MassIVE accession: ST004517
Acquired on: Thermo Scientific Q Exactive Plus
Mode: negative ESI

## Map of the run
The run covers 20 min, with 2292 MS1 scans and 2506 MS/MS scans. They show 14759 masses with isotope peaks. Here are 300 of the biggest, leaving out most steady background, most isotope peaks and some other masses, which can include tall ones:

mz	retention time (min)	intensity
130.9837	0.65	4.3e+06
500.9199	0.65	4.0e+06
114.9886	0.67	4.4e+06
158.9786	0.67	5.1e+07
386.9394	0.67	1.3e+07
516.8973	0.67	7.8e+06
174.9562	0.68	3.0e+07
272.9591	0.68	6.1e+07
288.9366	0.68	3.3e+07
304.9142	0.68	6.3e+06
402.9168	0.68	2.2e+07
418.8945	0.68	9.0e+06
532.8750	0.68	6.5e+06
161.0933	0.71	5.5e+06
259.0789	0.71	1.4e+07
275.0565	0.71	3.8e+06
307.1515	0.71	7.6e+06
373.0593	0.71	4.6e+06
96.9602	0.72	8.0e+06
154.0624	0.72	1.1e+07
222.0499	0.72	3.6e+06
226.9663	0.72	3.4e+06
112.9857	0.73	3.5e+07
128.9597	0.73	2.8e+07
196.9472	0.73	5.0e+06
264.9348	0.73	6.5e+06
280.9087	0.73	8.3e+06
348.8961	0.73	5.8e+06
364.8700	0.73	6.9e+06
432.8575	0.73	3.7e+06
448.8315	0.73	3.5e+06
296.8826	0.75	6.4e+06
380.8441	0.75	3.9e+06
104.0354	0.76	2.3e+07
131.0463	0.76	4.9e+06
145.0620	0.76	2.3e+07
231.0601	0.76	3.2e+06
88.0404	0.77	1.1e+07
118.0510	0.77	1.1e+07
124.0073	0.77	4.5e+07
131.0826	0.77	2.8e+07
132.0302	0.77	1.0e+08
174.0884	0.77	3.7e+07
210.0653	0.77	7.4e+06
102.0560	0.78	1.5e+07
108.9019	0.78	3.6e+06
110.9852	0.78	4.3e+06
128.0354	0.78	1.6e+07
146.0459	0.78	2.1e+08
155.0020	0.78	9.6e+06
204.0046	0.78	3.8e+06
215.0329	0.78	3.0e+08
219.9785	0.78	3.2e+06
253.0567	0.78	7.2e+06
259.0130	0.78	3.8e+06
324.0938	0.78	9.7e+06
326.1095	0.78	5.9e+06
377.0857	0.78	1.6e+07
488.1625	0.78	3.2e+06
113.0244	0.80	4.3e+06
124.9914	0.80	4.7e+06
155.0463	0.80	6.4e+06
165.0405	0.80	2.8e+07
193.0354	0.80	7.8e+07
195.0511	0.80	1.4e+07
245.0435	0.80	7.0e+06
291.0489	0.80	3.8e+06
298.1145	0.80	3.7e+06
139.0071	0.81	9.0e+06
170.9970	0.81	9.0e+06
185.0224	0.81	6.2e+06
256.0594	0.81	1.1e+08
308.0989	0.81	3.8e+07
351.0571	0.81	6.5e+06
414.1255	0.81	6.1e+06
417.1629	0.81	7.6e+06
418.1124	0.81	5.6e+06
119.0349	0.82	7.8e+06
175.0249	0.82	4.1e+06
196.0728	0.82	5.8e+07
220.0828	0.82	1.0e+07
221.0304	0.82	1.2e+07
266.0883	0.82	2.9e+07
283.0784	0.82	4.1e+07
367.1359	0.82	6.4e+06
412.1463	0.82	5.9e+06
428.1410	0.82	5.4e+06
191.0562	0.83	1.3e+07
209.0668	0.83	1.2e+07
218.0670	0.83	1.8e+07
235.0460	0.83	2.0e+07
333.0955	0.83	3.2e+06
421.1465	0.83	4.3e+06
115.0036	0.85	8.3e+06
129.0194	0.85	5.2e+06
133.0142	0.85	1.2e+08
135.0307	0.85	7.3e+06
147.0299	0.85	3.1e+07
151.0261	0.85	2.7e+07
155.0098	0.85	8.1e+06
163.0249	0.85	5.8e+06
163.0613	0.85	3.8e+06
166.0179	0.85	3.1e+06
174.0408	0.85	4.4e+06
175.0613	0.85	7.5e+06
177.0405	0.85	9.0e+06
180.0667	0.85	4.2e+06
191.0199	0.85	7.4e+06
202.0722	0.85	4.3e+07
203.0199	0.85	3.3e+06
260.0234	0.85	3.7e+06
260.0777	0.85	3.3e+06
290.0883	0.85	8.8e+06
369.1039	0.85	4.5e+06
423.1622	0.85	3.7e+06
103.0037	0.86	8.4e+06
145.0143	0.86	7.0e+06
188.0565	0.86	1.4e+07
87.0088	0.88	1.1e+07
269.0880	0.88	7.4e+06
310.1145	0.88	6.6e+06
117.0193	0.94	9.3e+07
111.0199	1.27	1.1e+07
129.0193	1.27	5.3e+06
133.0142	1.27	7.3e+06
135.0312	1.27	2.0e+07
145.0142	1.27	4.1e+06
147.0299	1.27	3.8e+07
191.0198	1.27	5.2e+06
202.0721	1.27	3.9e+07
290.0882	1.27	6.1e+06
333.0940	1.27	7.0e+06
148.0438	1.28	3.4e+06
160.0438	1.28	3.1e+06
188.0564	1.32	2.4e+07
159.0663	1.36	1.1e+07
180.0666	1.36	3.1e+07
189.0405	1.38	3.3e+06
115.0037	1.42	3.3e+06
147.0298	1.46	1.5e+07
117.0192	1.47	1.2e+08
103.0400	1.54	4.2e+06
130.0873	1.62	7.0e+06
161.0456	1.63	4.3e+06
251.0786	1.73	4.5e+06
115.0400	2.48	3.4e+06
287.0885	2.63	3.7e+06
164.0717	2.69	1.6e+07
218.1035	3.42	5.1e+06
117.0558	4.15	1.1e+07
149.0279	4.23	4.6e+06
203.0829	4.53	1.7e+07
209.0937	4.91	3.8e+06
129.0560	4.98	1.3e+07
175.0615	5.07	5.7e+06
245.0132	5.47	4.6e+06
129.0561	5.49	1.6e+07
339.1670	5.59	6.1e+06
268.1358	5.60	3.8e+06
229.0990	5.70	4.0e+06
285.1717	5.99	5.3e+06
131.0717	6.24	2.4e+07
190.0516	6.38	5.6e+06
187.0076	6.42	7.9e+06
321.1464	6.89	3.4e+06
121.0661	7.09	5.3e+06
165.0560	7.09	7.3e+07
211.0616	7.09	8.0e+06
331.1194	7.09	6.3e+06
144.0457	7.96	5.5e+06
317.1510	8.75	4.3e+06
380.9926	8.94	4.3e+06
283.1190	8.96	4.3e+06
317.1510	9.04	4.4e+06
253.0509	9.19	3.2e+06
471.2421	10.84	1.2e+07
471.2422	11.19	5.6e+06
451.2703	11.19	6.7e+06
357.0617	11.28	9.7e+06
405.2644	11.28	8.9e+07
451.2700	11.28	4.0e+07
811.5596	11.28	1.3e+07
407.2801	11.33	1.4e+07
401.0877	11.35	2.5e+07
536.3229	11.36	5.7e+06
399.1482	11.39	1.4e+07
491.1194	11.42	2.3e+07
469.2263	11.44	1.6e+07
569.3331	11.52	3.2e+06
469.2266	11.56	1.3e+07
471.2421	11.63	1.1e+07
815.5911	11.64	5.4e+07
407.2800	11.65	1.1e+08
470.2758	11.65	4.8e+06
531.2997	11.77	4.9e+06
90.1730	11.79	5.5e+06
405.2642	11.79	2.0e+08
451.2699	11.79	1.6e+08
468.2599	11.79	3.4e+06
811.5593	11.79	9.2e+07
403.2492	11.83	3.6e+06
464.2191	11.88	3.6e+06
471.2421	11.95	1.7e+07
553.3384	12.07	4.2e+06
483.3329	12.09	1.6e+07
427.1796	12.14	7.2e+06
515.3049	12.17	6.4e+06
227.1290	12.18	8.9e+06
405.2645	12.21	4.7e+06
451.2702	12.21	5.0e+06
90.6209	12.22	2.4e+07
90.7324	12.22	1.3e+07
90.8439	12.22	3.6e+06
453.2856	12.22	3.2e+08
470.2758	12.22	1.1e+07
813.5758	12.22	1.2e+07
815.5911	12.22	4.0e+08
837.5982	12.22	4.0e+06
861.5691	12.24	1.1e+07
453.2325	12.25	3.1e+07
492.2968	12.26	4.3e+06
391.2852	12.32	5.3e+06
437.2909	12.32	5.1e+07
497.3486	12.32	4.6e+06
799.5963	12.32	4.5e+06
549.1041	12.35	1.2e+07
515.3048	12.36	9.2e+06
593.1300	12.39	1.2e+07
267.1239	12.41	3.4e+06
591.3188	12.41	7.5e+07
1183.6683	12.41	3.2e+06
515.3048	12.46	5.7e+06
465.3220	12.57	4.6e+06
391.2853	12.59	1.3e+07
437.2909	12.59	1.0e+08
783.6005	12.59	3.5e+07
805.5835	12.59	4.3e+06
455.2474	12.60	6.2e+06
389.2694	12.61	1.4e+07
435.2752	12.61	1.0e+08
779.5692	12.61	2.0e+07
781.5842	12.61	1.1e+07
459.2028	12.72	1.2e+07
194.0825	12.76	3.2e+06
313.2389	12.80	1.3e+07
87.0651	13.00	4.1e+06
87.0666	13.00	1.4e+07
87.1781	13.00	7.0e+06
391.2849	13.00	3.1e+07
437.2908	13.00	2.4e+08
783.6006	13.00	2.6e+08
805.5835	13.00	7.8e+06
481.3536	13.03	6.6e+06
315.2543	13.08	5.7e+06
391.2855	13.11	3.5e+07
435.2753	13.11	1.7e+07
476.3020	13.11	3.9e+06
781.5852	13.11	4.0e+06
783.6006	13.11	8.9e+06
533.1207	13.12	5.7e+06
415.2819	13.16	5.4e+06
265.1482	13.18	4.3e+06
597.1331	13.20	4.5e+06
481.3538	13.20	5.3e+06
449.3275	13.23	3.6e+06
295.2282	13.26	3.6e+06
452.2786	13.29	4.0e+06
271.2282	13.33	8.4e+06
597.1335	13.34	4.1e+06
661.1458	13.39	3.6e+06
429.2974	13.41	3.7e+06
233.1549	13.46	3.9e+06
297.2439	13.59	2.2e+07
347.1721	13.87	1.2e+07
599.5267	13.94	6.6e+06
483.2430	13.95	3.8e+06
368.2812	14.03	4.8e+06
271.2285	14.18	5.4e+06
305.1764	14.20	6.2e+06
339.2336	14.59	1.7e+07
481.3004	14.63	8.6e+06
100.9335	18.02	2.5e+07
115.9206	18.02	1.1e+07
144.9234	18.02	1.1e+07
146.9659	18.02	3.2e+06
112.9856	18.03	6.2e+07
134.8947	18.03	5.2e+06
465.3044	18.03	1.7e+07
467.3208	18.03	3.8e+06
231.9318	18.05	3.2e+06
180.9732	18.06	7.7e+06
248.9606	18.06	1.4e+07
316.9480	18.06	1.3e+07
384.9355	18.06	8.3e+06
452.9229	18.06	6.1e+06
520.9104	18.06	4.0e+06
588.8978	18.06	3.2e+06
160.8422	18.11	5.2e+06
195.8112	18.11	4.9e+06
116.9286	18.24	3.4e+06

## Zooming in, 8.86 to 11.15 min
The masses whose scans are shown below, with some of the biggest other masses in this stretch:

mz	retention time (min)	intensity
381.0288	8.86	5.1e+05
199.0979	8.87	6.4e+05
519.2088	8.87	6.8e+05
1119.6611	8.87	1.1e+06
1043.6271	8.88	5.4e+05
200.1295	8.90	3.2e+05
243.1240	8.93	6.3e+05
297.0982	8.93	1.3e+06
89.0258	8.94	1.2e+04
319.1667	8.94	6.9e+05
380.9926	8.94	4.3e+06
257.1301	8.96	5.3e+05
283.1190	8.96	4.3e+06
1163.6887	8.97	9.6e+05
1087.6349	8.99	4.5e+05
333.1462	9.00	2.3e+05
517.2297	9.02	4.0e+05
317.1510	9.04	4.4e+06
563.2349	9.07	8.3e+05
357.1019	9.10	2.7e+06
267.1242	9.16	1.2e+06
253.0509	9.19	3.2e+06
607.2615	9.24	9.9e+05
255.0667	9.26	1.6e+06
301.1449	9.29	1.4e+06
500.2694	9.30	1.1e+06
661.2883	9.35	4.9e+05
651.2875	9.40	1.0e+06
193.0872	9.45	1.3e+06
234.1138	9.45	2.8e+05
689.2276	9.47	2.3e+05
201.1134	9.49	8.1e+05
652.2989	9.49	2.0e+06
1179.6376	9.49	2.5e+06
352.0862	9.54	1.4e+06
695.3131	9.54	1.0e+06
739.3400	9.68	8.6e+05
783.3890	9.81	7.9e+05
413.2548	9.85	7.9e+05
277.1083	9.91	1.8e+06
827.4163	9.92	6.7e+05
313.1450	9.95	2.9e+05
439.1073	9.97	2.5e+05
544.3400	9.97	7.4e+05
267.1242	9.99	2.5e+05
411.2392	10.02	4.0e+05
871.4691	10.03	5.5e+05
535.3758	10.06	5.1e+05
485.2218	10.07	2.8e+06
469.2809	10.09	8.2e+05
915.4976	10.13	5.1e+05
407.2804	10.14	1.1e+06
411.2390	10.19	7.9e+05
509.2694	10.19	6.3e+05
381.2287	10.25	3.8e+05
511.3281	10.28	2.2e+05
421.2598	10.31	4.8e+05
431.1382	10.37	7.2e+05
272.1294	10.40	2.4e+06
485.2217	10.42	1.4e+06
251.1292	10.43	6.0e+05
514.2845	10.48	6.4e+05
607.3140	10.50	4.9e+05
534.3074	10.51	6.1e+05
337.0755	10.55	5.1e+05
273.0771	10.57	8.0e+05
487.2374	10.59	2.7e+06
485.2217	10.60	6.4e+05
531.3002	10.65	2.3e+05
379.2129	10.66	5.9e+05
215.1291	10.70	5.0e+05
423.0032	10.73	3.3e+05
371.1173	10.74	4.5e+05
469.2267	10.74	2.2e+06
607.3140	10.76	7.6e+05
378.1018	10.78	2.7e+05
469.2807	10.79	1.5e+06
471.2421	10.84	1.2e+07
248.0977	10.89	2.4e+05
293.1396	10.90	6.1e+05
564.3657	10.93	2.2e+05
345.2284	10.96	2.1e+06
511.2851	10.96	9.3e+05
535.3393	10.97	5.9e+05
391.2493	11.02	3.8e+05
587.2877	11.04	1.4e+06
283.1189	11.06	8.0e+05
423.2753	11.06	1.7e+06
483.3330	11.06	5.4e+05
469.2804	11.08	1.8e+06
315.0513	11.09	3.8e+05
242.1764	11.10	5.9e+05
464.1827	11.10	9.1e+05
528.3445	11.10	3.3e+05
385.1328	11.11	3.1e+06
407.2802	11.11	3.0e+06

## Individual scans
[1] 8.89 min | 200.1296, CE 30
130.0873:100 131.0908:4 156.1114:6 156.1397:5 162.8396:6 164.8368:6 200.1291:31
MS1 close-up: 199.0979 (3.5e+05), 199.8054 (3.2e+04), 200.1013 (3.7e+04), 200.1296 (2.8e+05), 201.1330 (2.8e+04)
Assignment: Likely formula C10H19NO3 ([M-H]-, ion C10H18NO3-). Estimated probability 0.93. Likely class: Carboxylic acids and derivatives. A better scan would help confirm this.
Annotated peaks:
200.1291 C10H18NO3- (precursor)
156.1397 C9H18NO- (CO2 lost)
130.0873 C6H12NO2- (C4H6O lost)
Ranked candidates for C10H19NO3 [M-H]-:
0.24 C4:0 N-Acyl Leucine, CCCC(=O)NC(CC(C)C)C(=O)O
0.04 N-butyryl-isoleucine, CCCC(=O)NC(C(=O)O)C(C)CC
0.72 something else

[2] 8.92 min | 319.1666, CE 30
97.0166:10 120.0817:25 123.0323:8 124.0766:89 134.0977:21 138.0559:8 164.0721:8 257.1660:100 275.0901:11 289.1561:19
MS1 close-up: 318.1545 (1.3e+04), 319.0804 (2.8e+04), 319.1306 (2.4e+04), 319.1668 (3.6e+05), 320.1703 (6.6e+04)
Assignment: Ion formula probably C17H23N2O4-. Estimated probability 0.51.
Annotated peaks:
289.1561 C16H21N2O3- (CH2O lost)
257.1660 C16H21N2O- (CH2O3 lost)
164.0721 C9H10NO2-
138.0559 C7H8NO2-
134.0977 C9H12N-
124.0766 C7H10NO-
120.0817 C8H10N-

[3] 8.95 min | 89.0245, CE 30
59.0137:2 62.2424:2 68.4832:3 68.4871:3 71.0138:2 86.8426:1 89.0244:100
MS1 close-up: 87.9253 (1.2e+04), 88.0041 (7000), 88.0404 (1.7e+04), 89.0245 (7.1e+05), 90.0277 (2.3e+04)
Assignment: The ion is C3H5O3-.

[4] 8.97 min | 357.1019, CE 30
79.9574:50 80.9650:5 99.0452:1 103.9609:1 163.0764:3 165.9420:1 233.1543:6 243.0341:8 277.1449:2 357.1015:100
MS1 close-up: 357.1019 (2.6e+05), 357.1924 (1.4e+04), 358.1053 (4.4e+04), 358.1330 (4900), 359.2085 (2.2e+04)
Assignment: Tentatively Cc1c(C)c2c(c(C)c1OS(=O)(=O)O)CCC(C)(CCC(=O)O)O2 (C16H22O7S, [M-H]-). Estimated probability 0.68.
Annotated peaks:
357.1015 C16H21O7S- (precursor)
277.1449 C16H21O4- (SO3 lost)
243.0341 C10H11O5S-
233.1543 C15H21O2-
163.0764 C10H11O2-
80.9650 HO3S-
Ranked candidates for C16H22O7S [M-H]-:
0.68 Cc1c(C)c2c(c(C)c1OS(=O)(=O)O)CCC(C)(CCC(=O)O)O2
0.09 Cc1c(C)c(OS(=O)(=O)O)c(C)c(CCC2(C)CCC(=O)O2)c1O
0.23 something else

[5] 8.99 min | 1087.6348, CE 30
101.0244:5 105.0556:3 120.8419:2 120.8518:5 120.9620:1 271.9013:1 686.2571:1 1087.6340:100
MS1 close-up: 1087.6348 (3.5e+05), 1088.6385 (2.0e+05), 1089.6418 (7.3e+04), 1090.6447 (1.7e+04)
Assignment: No annotation.

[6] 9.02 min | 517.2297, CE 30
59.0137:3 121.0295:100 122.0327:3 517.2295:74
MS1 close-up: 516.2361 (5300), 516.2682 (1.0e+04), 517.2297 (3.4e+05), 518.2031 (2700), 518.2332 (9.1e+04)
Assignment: Ion formula probably C24H37O12-. Estimated probability 0.67. Likely class: Benzene and substituted derivatives.
Annotated peaks:
517.2295 C24H37O12- (precursor)
121.0295 C7H5O2-
Ranked candidates for C24H38O12 [M-H]-:
0.08 O=C(O)c1ccc(C(=O)OCCOCCOCCOCCOCCOCCOCCOCCO)cc1 (in silico)
0.03 O=C(O)c1cccc(C(=O)OCCOCCOCCOCCOCCOCCOCCOCCO)c1 (in silico)
0.03 O=C(O)OCCOCCOCCOCCOCCOCCOCCOCCOC(=O)c1ccccc1 (in silico)
0.86 something else

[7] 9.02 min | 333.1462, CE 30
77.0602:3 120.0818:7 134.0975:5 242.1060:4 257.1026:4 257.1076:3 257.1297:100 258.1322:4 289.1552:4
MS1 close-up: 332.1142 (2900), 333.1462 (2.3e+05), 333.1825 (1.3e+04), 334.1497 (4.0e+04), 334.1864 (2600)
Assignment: Ion formula probably C17H21N2O5-. Another ion of the same compound would help confirm this. Estimated probability 0.72.
Annotated peaks:
257.1297 C15H17N2O2- (C2H4O3 lost)
134.0975 C9H12N-
120.0818 C8H10N-

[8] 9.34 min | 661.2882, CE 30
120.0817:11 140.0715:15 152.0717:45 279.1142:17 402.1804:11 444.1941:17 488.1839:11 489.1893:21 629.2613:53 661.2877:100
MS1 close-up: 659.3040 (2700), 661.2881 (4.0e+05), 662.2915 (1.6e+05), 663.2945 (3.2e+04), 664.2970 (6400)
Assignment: Candidate ion formulas, none certain: C35H41N4O9- 0.08. Losses from the precursor: CH4O to 629.2613.

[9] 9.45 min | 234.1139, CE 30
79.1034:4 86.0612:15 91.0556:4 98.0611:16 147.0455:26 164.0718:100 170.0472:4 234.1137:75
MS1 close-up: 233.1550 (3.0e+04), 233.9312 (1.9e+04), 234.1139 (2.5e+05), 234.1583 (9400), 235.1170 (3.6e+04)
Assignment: Likely Phe-C4:0, CCCC(=O)NC(Cc1ccccc1)C(=O)O (C13H17NO3, [M-H]-). Estimated probability 0.83. Likely class: Carboxylic acids and derivatives.
Annotated peaks:
234.1137 C13H16NO3- (precursor)
164.0718 C9H10NO2- from *NC(Cc1ccccc1)C(=O)O
147.0455 C9H7O2- from *C(Cc1ccccc1)C(=O)O
98.0611 C5H8NO-
86.0612 C4H8NO- from *NC(=O)CCC
Ranked candidates for C13H17NO3 [M-H]-:
0.83 Phe-C4:0, CCCC(=O)NC(Cc1ccccc1)C(=O)O
0.10 2-(2-methylpropanoylamino)-3-phenylpropanoic acid, CC(C)C(=O)NC(Cc1ccccc1)C(=O)O
0.07 something else

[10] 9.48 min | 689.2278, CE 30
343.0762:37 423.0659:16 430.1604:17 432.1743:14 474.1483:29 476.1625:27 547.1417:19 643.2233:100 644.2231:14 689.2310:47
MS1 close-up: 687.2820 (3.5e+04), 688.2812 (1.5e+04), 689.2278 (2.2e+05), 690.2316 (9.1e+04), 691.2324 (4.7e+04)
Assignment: Ion formula probably C28H40F3O16-. Another ion of the same compound would help confirm this. Estimated probability 0.81.
Annotated peaks:
689.2310 C28H40F3O16- (precursor)
643.2233 C27H38F3O14- (CH2O2 lost)
432.1743 C21H27F3O6-•
430.1604 C21H25F3O6-•

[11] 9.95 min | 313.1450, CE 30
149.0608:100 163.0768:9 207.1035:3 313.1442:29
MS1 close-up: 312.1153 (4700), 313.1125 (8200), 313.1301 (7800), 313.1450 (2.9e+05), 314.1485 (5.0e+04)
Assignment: [M-H]- of C19H22O4; probably Platyphyllonol, O=C(CCc1ccc(O)cc1)CC(O)CCc1ccc(O)cc1 or a near isomer. Estimated probability 0.74.
Annotated peaks:
313.1442 C19H21O4- (precursor)
163.0768 C10H11O2-
149.0608 C9H9O2-
Ranked candidates for C19H22O4 [M-H]-:
0.49 Platyphyllonol, O=C(CCc1ccc(O)cc1)CC(O)CCc1ccc(O)cc1
0.51 something else

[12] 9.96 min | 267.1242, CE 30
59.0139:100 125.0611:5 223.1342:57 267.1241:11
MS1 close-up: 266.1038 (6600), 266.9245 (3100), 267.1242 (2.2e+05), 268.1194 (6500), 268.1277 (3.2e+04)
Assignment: Likely formula C14H20O5 ([M-H]-, ion C14H19O5-). Estimated probability 0.72.
Annotated peaks:
267.1241 C14H19O5- (precursor)
223.1342 C13H19O3- (CO2 lost)
125.0611 C7H9O2-
59.0139 C2H3O2-

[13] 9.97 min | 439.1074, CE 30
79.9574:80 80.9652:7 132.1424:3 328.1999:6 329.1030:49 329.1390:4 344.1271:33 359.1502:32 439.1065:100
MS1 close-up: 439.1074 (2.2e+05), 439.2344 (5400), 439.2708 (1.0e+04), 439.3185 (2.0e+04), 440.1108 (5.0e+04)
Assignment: Likely formula C20H24O9S ([M-H]-, ion C20H23O9S-). Estimated probability 0.99.
Annotated peaks:
439.1065 C20H23O9S- (precursor)
359.1502 C20H23O6- (SO3 lost)
344.1271 C19H20O6-•
329.1390 C19H21O5-
329.1030 C18H17O6-
80.9652 HO3S-

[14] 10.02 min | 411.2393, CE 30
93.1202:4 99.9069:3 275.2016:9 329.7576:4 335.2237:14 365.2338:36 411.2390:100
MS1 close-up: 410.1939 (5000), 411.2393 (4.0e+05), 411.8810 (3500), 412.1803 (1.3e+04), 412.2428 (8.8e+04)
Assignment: The ion is C22H35O7-. Estimated probability 1.00.
Annotated peaks:
411.2390 C22H35O7- (precursor)
365.2338 C21H33O5- (CH2O2 lost)
335.2237 C20H31O4- (C2H4O3 lost)
275.2016 C18H27O2-

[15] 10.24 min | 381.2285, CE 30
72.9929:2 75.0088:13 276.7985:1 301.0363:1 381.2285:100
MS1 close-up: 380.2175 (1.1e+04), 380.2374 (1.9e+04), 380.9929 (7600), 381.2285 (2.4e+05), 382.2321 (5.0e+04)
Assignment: The ion is C21H33O6-. Estimated probability 1.00.
Annotated peaks:
381.2285 C21H33O6- (precursor)
75.0088 C2H3O3-
72.9929 C2HO3-

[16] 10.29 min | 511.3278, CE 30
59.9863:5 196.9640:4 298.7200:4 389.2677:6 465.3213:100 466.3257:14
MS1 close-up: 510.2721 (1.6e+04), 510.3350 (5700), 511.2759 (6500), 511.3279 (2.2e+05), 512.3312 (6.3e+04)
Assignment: The ion is C28H47O8-. Estimated probability 1.00. Likely class: Steroids and steroid derivatives.
Annotated peaks:
465.3213 C27H45O6- (CH2O2 lost)
389.2677 C24H37O4-

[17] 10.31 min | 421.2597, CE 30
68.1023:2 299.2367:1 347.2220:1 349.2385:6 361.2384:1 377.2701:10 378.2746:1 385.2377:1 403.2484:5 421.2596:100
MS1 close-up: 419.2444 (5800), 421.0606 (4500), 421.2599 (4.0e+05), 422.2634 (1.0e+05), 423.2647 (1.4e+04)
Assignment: The ion is C24H37O6-. Estimated probability 1.00.
Annotated peaks:
421.2596 C24H37O6- (precursor)
403.2484 C24H35O5- (H2O lost)
385.2377 C24H33O4- (2 H2O lost)
377.2701 C23H37O4- (CO2 lost)
361.2384 C22H33O4- (C2H4O2 lost)
349.2385 C21H33O4- (C3H4O2 lost)
347.2220 C21H31O4- (C3H6O2 lost)
299.2367 C21H31O-

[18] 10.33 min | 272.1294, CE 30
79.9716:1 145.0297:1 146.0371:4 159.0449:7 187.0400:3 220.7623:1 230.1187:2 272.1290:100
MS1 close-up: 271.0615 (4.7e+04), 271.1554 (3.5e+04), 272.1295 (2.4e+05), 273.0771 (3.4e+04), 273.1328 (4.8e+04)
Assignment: Likely formula C16H19NO3 ([M-H]-, ion C16H18NO3-). Estimated probability 0.99.
Annotated peaks:
272.1290 C16H18NO3- (precursor)
230.1187 C14H16NO2- (C2H2O lost)
187.0400 C11H7O3- (C5H11N lost)
159.0449 C10H7O2-
146.0371 C9H6O2-•
145.0297 C9H5O2-
Ranked candidates for C16H19NO3 [M-H]-:
0.24 O=C(C=CC=Cc1ccc(O)c(O)c1)N1CCCCC1
0.76 something else

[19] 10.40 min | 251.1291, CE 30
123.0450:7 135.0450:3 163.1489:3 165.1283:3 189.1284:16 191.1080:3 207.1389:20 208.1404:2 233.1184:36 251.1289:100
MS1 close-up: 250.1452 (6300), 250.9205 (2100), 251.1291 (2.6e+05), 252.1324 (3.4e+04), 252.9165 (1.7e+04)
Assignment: Likely formula C14H20O4 ([M-H]-, ion C14H19O4-). Estimated probability 0.99.
Annotated peaks:
251.1289 C14H19O4- (precursor)
233.1184 C14H17O3- (H2O lost)
207.1389 C13H19O2- (CO2 lost)
191.1080 C12H15O2- (C2H4O2 lost)
189.1284 C13H17O- (CH2O3 lost)
165.1283 C11H17O- (C3H2O3 lost)
163.1489 C12H19- (C2O4 lost)
135.0450 C8H7O2-
123.0450 C7H7O2-
Ranked candidates for C14H20O4 [M-H]-:
0.13 O=C(O)CCCCCCCc1cc(O)cc(O)c1 (in silico)
0.87 something else

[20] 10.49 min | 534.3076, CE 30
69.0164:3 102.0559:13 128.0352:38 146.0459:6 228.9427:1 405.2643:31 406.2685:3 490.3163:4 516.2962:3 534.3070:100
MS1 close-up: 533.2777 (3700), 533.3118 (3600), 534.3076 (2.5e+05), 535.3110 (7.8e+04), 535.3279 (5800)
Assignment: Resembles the [M-H]- spectrum of Glu-CA (CC(CCC(=O)NC(CCC(=O)O)C(=O)O)C1CCC2C3C(O)CC4CC(O)CCC4(C)C3CC(O)C12C, m/z 536.3229); the precursor differs by -H2. Formula C29H45NO8, [M-H]-. Probably two fewer hydrogens (one more ring or double bond); the site is not known. The formula is firmer than the structure.
Annotated peaks:
534.3070 C29H44NO8- (precursor)
516.2962 C29H42NO7- (H2O lost)
490.3163 C28H44NO6- (CO2 lost)
405.2643 C24H37O5-
146.0459 C5H8NO4-
128.0352 C5H6NO3-
102.0559 C4H8NO2-

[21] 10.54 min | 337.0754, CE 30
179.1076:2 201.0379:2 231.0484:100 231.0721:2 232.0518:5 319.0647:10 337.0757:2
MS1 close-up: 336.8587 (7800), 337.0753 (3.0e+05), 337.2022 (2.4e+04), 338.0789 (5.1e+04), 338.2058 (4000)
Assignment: Ion formula probably C16H17O6S-. Estimated probability 0.80.
Annotated peaks:
337.0757 C16H17O6S- (precursor)
319.0647 C16H15O5S- (H2O lost)
231.0484 C13H11O2S-

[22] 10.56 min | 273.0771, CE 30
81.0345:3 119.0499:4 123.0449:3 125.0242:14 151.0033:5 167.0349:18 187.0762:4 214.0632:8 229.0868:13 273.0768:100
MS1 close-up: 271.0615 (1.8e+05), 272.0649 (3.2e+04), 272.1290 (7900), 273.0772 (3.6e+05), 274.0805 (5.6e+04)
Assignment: Likely formula C15H14O5 ([M-H]-, ion C15H13O5-). Estimated probability 0.97.
Annotated peaks:
273.0768 C15H13O5- (precursor)
229.0868 C14H13O3- (CO2 lost)
214.0632 C13H10O3-•
187.0762 C12H11O2- (C3H2O3 lost)
167.0349 C8H7O4-
125.0242 C6H5O3-
123.0449 C7H7O2-
119.0499 C8H7O-
81.0345 C5H5O-
Ranked candidates for C15H14O5 [M-H]-:
0.13 COc1ccc(CC(=O)c2c(O)cc(O)cc2O)cc1
0.13 phloretin, O=C(CCc1ccc(O)cc1)c1c(O)cc(O)cc1O
0.74 something else

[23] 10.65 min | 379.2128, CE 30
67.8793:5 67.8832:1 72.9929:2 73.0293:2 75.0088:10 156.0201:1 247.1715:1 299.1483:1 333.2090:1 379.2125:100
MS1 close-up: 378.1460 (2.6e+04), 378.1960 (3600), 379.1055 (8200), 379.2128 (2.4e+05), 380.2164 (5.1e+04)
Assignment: The ion is C21H31O6-. Estimated probability 0.99. Likely class: Steroids and steroid derivatives.
Annotated peaks:
379.2125 C21H31O6- (precursor)
299.1483 C15H23O6- (C6H8 lost)
247.1715 C16H23O2-
75.0088 C2H3O3-
73.0293 C3H5O2-
72.9929 C2HO3-

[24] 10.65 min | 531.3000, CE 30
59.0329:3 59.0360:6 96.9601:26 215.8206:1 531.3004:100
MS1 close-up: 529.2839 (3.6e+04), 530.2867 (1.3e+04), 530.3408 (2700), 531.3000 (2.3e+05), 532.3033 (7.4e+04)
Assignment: Likely formula C27H48O8S ([M-H]-, ion C27H47O8S-). Estimated probability 0.95. Likely class: Steroids and steroid derivatives.
Annotated peaks:
531.3004 C27H47O8S- (precursor)
96.9601 HO4S-
Ranked candidates for C27H48O8S [M-H]-:
0.15 CC(C)C(O)CCC(C)C1CC(OS(=O)(=O)O)C2C3CC(O)C4(O)CC(O)CCC4(C)C3CCC12C
0.09 5b-Cyprinol sulfate, CC(CCCC(CO)COS(=O)(=O)O)C1CCC2C3C(O)CC4CC(O)CCC4(C)C3CC(O)C12C
0.07 CC(C)CCCC(C)C1C(OS(=O)(=O)O)C(O)C2C3CC(O)C4(O)CC(O)CCC4(C)C3CCC21C
0.04 CC(CCCC(C)C1CC(O)C2C3CC(O)C4(O)CC(O)CCC4(C)C3CCC12C)COS(=O)(=O)O
0.04 CC(CO)CCCC(C)C1CC(OS(=O)(=O)O)C2C3CC(O)C4(O)CC(O)CCC4(C)C3CCC12C
0.61 something else

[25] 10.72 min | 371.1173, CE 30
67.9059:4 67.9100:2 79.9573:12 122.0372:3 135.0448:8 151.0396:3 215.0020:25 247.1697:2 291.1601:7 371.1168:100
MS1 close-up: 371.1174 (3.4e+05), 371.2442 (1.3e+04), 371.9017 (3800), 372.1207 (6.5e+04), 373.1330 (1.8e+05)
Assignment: Likely formula C17H24O7S ([M-H]-, ion C17H23O7S-). Estimated probability 0.98.
Annotated peaks:
371.1168 C17H23O7S- (precursor)
291.1601 C17H23O4- (SO3 lost)
247.1697 C16H23O2-
215.0020 C8H7O5S-
151.0396 C8H7O3-
135.0448 C8H7O2-
122.0372 C7H6O2-•
Ranked candidates for C17H24O7S [M-H]-:
0.11 Cc1cc(OS(=O)(=O)O)cc2c1OC(C)(CCCC(C)C(=O)O)CC2 (in silico)
0.89 something else

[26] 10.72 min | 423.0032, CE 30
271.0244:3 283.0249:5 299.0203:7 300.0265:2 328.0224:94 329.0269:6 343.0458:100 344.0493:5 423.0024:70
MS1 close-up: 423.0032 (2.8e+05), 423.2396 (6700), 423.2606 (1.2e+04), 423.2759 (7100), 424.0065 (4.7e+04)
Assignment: Likely formula C17H12O11S ([M-H]-, ion C17H11O11S-). Estimated probability 0.98.
Annotated peaks:
423.0024 C17H11O11S- (precursor)
343.0458 C17H11O8- (SO3 lost)

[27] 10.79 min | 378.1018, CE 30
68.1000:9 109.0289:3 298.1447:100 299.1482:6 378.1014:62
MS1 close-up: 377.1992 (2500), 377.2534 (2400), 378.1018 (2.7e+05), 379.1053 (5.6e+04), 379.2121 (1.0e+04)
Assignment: Likely formula C18H21NO6S ([M-H]-, ion C18H20NO6S-). Estimated probability 0.96.
Annotated peaks:
378.1014 C18H20NO6S- (precursor)
298.1447 C18H20NO3- (SO3 lost)

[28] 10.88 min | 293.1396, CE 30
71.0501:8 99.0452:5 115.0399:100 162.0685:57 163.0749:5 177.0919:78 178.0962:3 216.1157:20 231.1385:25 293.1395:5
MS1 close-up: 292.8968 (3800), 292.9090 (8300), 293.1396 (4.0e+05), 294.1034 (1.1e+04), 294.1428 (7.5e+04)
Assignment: Tentatively Tocopheronic acid, CC1=C(C)C(=O)C(CCC(C)(O)CCC(=O)O)=C(C)C1=O (C16H22O5, [M-H]-). Estimated probability 0.68.
Annotated peaks:
293.1395 C16H21O5- (precursor)
231.1385 C15H19O2- (CH2O3 lost)
216.1157 C14H16O2-•
177.0919 C11H13O2-
162.0685 C10H10O2-•
115.0399 C5H7O3-
99.0452 C5H7O2-
71.0501 C4H7O-
Ranked candidates for C16H22O5 [M-H]-:
0.68 Tocopheronic acid, CC1=C(C)C(=O)C(CCC(C)(O)CCC(=O)O)=C(C)C1=O
0.06 Cc1c(C)c2c(c(C)c1O)CCC(C)(CC(O)C(=O)O)O2
0.26 something else

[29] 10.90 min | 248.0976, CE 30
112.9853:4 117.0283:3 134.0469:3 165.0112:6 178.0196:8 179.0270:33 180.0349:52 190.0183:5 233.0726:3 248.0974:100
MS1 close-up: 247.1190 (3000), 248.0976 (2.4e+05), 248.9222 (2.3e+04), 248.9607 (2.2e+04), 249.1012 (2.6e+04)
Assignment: Likely formula C11H15N5S ([M-H]-, ion C11H14N5S-). Estimated probability 0.98. Likely class: Imidazopyrimidines.
Annotated peaks:
248.0974 C11H14N5S- (precursor)
190.0183 C7H4N5S- (C4H10 lost)
180.0349 C6H6N5S- (C5H8 lost)
179.0270 C6H5N5S-•
178.0196 C6H4N5S- (C5H10 lost)
165.0112 C5H3N5S-•
134.0469 C5H4N5-
Ranked candidates for C11H15N5S [M-H]-:
0.43 N-(3-methylbut-2-enyl)-2-methylsulfanyl-7H-purin-6-amine, CSc1nc(NCC=C(C)C)c2[nH]cnc2n1
0.09 N-(3-methylbut-2-enyl)-8-methylsulfanyl-7H-purin-6-amine, CSc1nc2ncnc(NCC=C(C)C)c2[nH]1
0.48 something else

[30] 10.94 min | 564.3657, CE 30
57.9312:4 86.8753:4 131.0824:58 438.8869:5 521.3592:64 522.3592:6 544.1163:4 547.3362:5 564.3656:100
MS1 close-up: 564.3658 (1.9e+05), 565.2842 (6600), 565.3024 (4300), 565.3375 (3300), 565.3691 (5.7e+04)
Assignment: Likely formula C30H51N3O7 ([M-H]-, ion C30H50N3O7-). Estimated probability 0.98. Likely class: Steroids and steroid derivatives.
Annotated peaks:
564.3656 C30H50N3O7- (precursor)
547.3362 C30H47N2O7- (NH3 lost)
521.3592 C29H49N2O6- (HNCO lost)
131.0824 C5H11N2O2-

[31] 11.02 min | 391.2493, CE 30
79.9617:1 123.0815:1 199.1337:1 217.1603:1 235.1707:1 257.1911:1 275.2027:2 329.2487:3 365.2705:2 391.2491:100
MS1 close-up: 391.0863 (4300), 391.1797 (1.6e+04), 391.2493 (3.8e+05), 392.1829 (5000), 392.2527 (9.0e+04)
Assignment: Likely formula C23H36O5 ([M-H]-, ion C23H35O5-). Estimated probability 0.93. Likely class: Steroids and steroid derivatives.
Annotated peaks:
391.2491 C23H35O5- (precursor)
329.2487 C22H33O2- (CH2O3 lost)
275.2027 C18H27O2-
257.1911 C18H25O-
235.1707 C15H23O2-
217.1603 C15H21O-
199.1337 C11H19O3-
123.0815 C8H11O-
Ranked candidates for C23H36O5 [M-H]-:
0.42 CC(CC(=O)O)C1CCC2C3C(=O)CC4CC(O)CCC4(C)C3CC(O)C12C
0.11 CC12CCC(=O)CC1CC(O)C1C2CC(O)C2(C)C(CCCC(=O)O)CCC12
0.47 something else

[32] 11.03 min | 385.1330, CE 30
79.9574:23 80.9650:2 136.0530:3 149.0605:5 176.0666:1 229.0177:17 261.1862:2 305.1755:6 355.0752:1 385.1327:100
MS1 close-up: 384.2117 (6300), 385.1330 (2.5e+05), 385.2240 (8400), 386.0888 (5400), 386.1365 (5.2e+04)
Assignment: Likely formula C18H26O7S ([M-H]-, ion C18H25O7S-). Estimated probability 0.99. Likely class: Benzopyrans.
Annotated peaks:
385.1327 C18H25O7S- (precursor)
305.1755 C18H25O4- (SO3 lost)
261.1862 C17H25O2-
229.0177 C9H9O5S-
149.0605 C9H9O2-
136.0530 C8H8O2-•
80.9650 HO3S-
Ranked candidates for C18H26O7S [M-H]-:
0.20 Cc1c(OS(=O)(=O)O)cc2c(c1C)OC(C)(CCCC(C)C(=O)O)CC2 (in silico)
0.80 something else

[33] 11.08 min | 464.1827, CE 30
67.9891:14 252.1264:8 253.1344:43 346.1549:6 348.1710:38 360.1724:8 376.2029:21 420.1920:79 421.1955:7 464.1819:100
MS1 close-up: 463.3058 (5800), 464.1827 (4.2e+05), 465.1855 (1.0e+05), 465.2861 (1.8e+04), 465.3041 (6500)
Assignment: Likely formula C25H27N3O6 ([M-H]-, ion C25H26N3O6-). Estimated probability 0.98. Likely class: Tetrapyrroles and derivatives.
Annotated peaks:
464.1819 C25H26N3O6- (precursor)
420.1920 C24H26N3O4- (CO2 lost)
376.2029 C23H26N3O2- (C2O4 lost)
360.1724 C22H22N3O2-
348.1710 C21H22N3O2-
346.1549 C21H20N3O2-
253.1344 C16H17N2O-
Ranked candidates for C25H27N3O6 [M-H]-:
0.43 Uroerythrin, C=CC1=C(C)C(=O)N=C1C=c1[nH]c(=Cc2[nH]c(O)c(C)c2CCC(=O)O)c(CCC(=O)O)c1C
0.23 C=CC1=C(C)C(C=c2[nH]c(=Cc3[nH]c(O)c(C)c3CCC(=O)O)c(CCC(=O)O)c2C)=NC1=O
0.34 something else

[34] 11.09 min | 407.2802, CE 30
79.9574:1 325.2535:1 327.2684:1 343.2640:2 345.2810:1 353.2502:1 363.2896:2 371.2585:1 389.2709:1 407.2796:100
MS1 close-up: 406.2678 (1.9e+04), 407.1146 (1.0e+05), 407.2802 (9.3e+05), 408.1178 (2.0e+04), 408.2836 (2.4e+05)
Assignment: Level 3: C24H40O5 | [M-H]- | cholic acid or isomer | C1(O)CCC2(C)C(C1)CC(O)C1C2CC(O)C2(C)C(C(C)CCC(=O)O)CCC12. Belongs to Lipids and lipid-like molecules / Steroids and steroid derivatives.
Annotated peaks:
407.2796 C24H39O5- (precursor)
389.2709 C24H37O4- (H2O lost)
371.2585 C24H35O3- (2 H2O lost)
363.2896 C23H39O3- (CO2 lost)
353.2502 C24H33O2- (3 H2O lost)
345.2810 C23H37O2- (CH2O3 lost)
343.2640 C23H35O2- (CH2O2 + H2O lost)
327.2684 C23H35O- (CH4O4 lost)
325.2535 C23H33O-

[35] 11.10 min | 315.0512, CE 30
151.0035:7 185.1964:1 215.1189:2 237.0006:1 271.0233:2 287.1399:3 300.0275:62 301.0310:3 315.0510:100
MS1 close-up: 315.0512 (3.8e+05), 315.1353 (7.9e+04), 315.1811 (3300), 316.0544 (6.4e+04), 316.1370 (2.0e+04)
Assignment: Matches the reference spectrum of Isorhamnetin. Formula C16H12O7, ion [M-H]-, structure COc1cc(-c2oc3cc(O)cc(O)c3c(=O)c2O)ccc1O. The isomer Tamarixetin (COc1ccc(-c2oc3cc(O)cc(O)c3c(=O)c2O)cc1O) fits about as well. Class: Phenylpropanoids and polyketides / Flavonoids.
Annotated peaks:
315.0510 C16H11O7- (precursor)
300.0275 C15H8O7-•

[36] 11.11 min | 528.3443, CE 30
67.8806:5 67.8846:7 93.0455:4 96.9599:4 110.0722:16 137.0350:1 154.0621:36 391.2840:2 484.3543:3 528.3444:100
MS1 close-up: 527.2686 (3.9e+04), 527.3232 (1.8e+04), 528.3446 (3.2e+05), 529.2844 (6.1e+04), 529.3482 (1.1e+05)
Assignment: Likely formula C30H47N3O5 ([M-H]-, ion C30H46N3O5-). Estimated probability 0.99. Likely class: Steroids and steroid derivatives.
Annotated peaks:
528.3444 C30H46N3O5- (precursor)
484.3543 C29H46N3O3- (CO2 lost)
154.0621 C6H8N3O2-
110.0722 C5H8N3-
93.0455 C5H5N2-
Ranked candidates for C30H47N3O5 [M-H]-:
0.13 His-CDCA, CC(CCC(=O)NC(Cc1cnc[nH]1)C(=O)O)C1CCC2C3C(O)CC4CC(O)CCC4(C)C3CCC12C
0.05 His-HDCA, CC(CCC(=O)NC(Cc1cnc[nH]1)C(=O)O)C1CCC2C3CC(O)C4CC(O)CCC4(C)C3CCC12C (in silico)
0.03 His-DCA, CC(CCC(=O)NC(Cc1cnc[nH]1)C(=O)O)C1CCC2C3CCC4CC(O)CCC4(C)C3CC(O)C12C
0.79 something else

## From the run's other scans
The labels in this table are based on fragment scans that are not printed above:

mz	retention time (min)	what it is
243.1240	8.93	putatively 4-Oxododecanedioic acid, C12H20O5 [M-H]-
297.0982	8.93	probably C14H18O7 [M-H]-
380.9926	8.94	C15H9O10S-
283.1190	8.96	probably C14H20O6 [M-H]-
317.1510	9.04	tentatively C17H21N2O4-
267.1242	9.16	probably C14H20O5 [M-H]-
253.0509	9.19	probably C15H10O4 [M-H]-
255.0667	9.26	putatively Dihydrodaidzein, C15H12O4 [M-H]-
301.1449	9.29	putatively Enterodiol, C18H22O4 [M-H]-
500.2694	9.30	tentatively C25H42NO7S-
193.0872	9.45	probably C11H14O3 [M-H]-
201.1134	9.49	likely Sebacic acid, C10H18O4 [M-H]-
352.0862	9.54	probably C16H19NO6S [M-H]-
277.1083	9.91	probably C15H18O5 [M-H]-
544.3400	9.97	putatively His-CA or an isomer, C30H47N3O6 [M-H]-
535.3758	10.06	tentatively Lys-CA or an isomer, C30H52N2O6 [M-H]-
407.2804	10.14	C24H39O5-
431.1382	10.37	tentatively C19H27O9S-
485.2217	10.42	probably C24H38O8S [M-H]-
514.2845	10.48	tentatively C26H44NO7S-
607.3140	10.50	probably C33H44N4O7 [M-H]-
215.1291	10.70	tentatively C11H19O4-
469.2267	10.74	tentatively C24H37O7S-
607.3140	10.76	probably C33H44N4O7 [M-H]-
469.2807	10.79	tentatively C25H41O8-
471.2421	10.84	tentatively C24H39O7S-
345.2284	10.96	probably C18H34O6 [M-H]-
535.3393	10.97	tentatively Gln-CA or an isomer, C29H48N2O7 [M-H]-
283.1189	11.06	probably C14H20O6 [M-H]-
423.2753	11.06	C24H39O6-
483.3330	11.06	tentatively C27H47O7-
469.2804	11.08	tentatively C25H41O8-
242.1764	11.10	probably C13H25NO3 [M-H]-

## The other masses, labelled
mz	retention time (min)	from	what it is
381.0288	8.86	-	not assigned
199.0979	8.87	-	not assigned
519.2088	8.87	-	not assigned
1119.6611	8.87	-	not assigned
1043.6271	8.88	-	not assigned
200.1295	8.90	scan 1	probably C10H19NO3 [M-H]-
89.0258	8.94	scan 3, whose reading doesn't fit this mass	not assigned
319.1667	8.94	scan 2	tentatively C17H23N2O4-
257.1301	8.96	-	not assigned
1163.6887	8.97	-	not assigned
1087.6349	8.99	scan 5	not assigned
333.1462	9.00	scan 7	tentatively C17H21N2O5-
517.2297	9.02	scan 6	tentatively C24H37O12-
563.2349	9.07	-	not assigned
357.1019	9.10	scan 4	tentatively Cc1c(C)c2c(c(C)c1OS(=O)(=O)O)CCC(C)(CCC(=O)O)O2, C16H22O7S [M-H]-
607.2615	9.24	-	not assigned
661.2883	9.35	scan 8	not assigned
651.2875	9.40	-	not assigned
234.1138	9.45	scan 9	likely Phe-C4:0, C13H17NO3 [M-H]-
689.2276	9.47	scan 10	tentatively C28H40F3O16-
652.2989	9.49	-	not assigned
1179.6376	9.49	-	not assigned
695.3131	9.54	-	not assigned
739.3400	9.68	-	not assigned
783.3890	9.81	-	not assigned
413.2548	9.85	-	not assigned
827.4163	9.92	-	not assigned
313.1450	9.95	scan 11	likely Platyphyllonol or an isomer, C19H22O4 [M-H]-
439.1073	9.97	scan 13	probably C20H24O9S [M-H]-
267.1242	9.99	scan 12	probably C14H20O5 [M-H]-
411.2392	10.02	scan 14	C22H35O7-
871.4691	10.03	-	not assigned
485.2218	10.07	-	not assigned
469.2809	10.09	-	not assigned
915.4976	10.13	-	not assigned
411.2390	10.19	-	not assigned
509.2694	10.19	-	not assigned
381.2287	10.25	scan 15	C21H33O6-
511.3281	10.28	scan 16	C28H47O8-
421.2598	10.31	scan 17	C24H37O6-
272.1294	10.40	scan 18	probably C16H19NO3 [M-H]-
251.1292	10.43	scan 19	probably C14H20O4 [M-H]-
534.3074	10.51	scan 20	probably C29H45NO8 [M-H]-
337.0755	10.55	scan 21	tentatively C16H17O6S-
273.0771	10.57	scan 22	probably C15H14O5 [M-H]-
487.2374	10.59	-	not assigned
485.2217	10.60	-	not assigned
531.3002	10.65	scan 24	probably C27H48O8S [M-H]-
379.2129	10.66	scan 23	C21H31O6-
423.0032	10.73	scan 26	probably C17H12O11S [M-H]-
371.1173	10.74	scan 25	probably C17H24O7S [M-H]-
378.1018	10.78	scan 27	probably C18H21NO6S [M-H]-
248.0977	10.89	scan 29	probably C11H15N5S [M-H]-
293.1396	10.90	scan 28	tentatively Tocopheronic acid, C16H22O5 [M-H]-
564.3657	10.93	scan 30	probably C30H51N3O7 [M-H]-
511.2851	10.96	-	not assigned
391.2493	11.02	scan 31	probably C23H36O5 [M-H]-
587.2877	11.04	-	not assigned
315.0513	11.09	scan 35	putatively Isorhamnetin or an isomer, C16H12O7 [M-H]-
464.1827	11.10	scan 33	probably C25H27N3O6 [M-H]-
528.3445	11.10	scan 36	probably C30H47N3O5 [M-H]-
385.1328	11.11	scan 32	probably C18H26O7S [M-H]-
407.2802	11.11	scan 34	tentatively cholic acid or an isomer, C24H40O5 [M-H]-